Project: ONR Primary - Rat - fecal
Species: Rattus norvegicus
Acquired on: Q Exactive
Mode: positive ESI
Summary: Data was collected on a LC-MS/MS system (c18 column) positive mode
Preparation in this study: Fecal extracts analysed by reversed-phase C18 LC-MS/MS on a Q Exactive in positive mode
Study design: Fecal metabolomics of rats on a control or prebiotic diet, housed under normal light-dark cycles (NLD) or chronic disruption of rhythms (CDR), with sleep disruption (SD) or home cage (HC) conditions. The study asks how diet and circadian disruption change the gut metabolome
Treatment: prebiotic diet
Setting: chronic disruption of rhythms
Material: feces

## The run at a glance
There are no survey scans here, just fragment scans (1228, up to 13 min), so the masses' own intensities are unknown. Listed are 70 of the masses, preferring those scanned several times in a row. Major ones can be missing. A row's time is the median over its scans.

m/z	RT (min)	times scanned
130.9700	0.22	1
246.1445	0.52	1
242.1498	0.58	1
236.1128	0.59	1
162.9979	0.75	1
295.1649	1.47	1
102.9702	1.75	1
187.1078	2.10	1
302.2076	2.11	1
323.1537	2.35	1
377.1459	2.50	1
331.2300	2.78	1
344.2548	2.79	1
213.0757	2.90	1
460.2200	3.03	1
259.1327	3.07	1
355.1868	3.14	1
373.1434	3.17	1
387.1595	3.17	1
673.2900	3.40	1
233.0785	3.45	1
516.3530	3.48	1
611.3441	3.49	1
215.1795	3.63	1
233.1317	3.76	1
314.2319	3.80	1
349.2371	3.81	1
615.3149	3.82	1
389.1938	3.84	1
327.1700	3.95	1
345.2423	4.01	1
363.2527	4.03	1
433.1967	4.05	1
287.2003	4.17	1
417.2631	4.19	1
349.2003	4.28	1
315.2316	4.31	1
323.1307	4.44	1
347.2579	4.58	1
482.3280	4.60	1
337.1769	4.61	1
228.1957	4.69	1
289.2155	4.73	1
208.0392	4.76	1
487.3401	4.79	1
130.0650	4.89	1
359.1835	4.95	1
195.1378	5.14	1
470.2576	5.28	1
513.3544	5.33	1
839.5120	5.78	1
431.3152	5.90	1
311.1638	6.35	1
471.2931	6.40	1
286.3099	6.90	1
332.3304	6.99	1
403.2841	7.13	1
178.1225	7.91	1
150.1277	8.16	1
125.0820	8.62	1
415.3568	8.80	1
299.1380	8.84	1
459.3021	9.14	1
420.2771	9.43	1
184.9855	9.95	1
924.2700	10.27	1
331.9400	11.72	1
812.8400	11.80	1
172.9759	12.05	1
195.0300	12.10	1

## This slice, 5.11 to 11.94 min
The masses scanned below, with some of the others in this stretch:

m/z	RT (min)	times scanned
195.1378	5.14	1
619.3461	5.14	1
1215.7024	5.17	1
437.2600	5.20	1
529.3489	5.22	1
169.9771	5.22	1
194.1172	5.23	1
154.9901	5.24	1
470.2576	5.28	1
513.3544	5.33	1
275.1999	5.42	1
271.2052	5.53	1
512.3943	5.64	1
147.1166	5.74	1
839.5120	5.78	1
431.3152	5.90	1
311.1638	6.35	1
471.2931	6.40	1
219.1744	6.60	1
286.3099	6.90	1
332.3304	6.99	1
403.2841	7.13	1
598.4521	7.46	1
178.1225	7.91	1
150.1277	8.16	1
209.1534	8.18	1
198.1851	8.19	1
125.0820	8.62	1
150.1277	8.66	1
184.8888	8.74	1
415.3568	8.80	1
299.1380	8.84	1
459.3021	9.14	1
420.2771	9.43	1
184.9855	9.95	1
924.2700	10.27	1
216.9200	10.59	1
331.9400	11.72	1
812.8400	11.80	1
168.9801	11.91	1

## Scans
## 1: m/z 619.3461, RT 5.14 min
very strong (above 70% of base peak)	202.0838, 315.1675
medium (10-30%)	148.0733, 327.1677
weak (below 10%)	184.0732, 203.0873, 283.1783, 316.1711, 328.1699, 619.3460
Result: Likely Stercobilinogen, CCC1C(=O)NC(Cc2[nH]c(Cc3[nH]c(CC4NC(=O)C(C)C4CC)c(C)c3CCC(=O)O)c(CCC(=O)O)c2C)C1C (C33H48N4O6, [M+Na]+). Confidence 0.77.
Peak formulas, by exact mass: 148.0733 = C7H11NNaO+; 202.0838 = C10H13NNaO2+; 619.3460 = C33H48N4NaO6+ (precursor)
Candidates for C33H48N4O6 [M+Na]+, with the chance of each: Stercobilinogen, CCC1C(=O)NC(Cc2[nH]c(Cc3[nH]c(CC4NC(=O)C(C)C4CC)c(C)c3CCC(=O)O)c(CCC(=O)O)c2C)C1C 77%; other 23%

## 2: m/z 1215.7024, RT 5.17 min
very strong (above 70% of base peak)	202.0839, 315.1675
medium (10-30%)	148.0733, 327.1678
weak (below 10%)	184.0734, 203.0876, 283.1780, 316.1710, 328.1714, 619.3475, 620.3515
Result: Appears at about the same time as scan 1, and the two masses fit one molecule, C33H48N4O6, as [M+Na]+ there and [2M+Na]+ here. So this ion is probably C66H96N8NaO12+.
Peak formulas, by exact mass: 148.0733 = C7H11NNaO+

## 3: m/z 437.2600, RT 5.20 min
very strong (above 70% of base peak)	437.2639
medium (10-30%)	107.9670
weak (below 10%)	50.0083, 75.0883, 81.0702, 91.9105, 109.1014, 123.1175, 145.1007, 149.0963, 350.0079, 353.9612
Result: Small ions: 149.0963 C10H13O+, 145.1007 C11H13+, 123.1175 C9H15+, 109.1014 C8H13+, 81.0702 C6H9+.

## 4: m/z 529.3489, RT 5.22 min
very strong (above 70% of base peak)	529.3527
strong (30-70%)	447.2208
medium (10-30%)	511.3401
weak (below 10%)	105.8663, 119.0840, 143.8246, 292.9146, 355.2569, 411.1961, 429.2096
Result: Best ion formula, uncertain: C30H50NaO6+.

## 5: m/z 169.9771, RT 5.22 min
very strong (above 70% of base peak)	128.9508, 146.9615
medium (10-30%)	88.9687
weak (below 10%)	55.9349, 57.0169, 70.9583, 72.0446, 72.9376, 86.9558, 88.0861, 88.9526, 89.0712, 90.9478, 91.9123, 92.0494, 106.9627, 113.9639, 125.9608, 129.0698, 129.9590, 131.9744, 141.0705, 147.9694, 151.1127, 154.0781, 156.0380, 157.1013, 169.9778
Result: Likely inorganic or metal-containing ion. Confidence 0.80.

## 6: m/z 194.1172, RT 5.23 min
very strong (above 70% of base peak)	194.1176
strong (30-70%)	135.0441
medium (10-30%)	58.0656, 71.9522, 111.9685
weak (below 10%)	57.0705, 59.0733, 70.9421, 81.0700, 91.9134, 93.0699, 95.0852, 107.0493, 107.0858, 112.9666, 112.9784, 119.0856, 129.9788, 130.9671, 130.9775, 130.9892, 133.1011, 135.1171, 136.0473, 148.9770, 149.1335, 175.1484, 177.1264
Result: Ion C11H16NO2+, likely [M]+ of C11H16NO2; structure open. Confidence 0.80.
Peak formulas, by exact mass: 58.0656 = C3H8N+ (C8H8O2 lost); 81.0700 = C6H9+ (C5H7NO2 lost); 107.0493 = C7H7O+ (C4H9NO lost); 135.0441 = C8H7O2+ (C3H9N lost); 135.1171 = C10H15+ (CHNO2 lost); 194.1176 = C11H16NO2+ (precursor)
Candidates for C11H16NO2 [M]+, with the chance of each: (4-carboxyphenyl)methyl-trimethylazanium, C[N+](C)(C)Cc1ccc(C(=O)O)cc1 48%; (3-carboxyphenyl)methyl-trimethylazanium, C[N+](C)(C)Cc1cccc(C(=O)O)c1 3%; other 49%

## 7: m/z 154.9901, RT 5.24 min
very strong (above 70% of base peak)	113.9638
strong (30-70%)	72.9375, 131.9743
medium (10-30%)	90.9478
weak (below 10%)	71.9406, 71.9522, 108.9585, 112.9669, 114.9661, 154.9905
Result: Likely inorganic or metal-containing ion. Confidence 0.80.

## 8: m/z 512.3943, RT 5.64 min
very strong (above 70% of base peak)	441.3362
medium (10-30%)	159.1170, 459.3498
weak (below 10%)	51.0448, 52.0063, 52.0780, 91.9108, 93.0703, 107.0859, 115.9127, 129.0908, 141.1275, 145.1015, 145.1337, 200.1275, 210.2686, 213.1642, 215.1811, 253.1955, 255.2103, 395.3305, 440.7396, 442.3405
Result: Ion C29H54NO6+, likely [M+NH4]+ of C29H50O6; structure open. Confidence 0.96.
Peak formulas, by exact mass: 93.0703 = C7H9+; 107.0859 = C8H11+; 129.0908 = C7H13O2+; 141.1275 = C9H17O+; 145.1015 = C11H13+; 159.1170 = C12H15+; 213.1642 = C16H21+; 253.1955 = C19H25+; 255.2103 = C19H27+; 395.3305 = C28H43O+; 441.3362 = C29H45O3+

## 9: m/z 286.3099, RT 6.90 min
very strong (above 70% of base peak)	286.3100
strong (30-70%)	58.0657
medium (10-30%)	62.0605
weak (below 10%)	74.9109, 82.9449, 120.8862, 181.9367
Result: Ion formula C18H40NO+; adduct and structure open. Confidence 0.99.
Peak formulas, by exact mass: 58.0657 = C3H8N+; 62.0605 = C2H8NO+; 286.3100 = C18H40NO+ (precursor)

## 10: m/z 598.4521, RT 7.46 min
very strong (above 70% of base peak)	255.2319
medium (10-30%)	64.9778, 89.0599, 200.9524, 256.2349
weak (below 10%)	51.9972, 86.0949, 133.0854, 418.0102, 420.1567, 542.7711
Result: Small ions: 89.0599 C4H9O2+. Tentative formulas, best first: C30H64NO10+ 0.38.

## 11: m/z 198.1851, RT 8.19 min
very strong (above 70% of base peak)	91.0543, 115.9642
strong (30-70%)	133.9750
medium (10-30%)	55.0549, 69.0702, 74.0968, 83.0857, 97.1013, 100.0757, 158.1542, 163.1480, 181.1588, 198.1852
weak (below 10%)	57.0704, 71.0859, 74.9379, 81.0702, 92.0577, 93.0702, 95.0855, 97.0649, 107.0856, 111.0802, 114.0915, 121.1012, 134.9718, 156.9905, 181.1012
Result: Ion formula C12H24NO+; adduct and structure open. Confidence 0.99.
Peak formulas, by exact mass: 55.0549 = C4H7+ (C8H17NO lost); 57.0704 = C4H9+ (C8H15NO lost); 69.0702 = C5H9+ (C7H15NO lost); 74.0968 = C4H12N+ (C8H12O lost); 81.0702 = C6H9+ (C6H15NO lost); 83.0857 = C6H11+ (C6H13NO lost); 91.0543 = C7H7+; 93.0702 = C7H9+; 95.0855 = C7H11+ (C5H13NO lost); 97.1013 = C7H13+ (C5H11NO lost); 100.0757 = C5H10NO+ (C7H14 lost); 107.0856 = C8H11+; 114.0915 = C6H12NO+ (C6H12 lost); 121.1012 = C9H13+; 158.1542 = C9H20NO+ (C3H4 lost); 163.1480 = C12H19+ (H2O + NH3 lost); 181.1588 = C12H21O+ (NH3 lost); 198.1852 = C12H24NO+ (precursor)

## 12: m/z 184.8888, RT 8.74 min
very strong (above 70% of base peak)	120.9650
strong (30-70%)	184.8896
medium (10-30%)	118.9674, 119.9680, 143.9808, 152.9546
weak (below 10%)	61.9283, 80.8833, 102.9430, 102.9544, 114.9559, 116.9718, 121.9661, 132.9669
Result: Likely inorganic or metal-containing ion. Confidence 0.80.

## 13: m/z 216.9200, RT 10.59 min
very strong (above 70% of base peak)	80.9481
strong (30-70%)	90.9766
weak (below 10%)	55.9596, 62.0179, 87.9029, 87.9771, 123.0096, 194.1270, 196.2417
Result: Likely inorganic or metal-containing ion. Confidence 0.65.

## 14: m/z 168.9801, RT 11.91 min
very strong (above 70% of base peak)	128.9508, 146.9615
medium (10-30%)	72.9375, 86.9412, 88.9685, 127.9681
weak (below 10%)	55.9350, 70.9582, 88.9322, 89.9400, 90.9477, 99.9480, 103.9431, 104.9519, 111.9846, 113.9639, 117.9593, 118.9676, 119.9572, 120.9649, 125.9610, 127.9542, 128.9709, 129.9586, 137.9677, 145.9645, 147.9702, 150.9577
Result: Likely inorganic or metal-containing ion. Confidence 0.80.

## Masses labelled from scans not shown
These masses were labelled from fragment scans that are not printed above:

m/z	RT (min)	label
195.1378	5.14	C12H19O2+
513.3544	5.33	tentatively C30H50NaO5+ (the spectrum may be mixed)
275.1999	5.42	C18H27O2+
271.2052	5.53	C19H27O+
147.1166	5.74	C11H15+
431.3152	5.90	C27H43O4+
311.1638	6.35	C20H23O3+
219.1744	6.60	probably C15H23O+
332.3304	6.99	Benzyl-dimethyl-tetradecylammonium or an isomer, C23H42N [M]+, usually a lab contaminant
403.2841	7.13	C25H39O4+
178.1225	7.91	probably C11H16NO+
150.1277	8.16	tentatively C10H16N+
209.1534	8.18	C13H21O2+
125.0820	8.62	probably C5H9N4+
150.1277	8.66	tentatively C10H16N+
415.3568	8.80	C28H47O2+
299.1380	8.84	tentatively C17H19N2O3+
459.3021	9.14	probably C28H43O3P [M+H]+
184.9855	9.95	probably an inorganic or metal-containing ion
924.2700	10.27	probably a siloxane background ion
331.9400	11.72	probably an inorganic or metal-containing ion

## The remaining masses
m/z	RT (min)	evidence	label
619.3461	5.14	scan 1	likely Stercobilinogen, C33H48N4O6 [M+Na]+
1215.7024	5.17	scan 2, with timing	probably [2M+Na]+ of the molecule that gives 619.3461 (likely Stercobilinogen)
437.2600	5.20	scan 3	unlabelled
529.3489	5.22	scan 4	tentatively C30H50NaO6+
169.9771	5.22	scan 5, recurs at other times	probably an inorganic or metal-containing ion (perhaps background, or a peak's tail)
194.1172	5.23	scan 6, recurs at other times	probably C11H16NO2 [M]+ (perhaps background, or a peak's tail)
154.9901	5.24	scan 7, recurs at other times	probably an inorganic or metal-containing ion (perhaps background, or a peak's tail)
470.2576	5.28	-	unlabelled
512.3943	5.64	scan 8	probably C29H50O6 [M+NH4]+
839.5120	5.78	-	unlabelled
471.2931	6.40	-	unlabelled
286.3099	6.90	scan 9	C18H40NO+
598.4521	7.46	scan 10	unlabelled
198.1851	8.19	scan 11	C12H24NO+
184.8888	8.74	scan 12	probably an inorganic or metal-containing ion
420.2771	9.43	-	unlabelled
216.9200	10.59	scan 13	probably an inorganic or metal-containing ion
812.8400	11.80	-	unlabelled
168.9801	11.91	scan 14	probably an inorganic or metal-containing ion

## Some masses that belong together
- At 5.14 min, 2 masses probably come from one molecule, likely Stercobilinogen (C33H48N4O6): 619.3461 [M+Na]+ and 1215.7024 [2M+Na]+.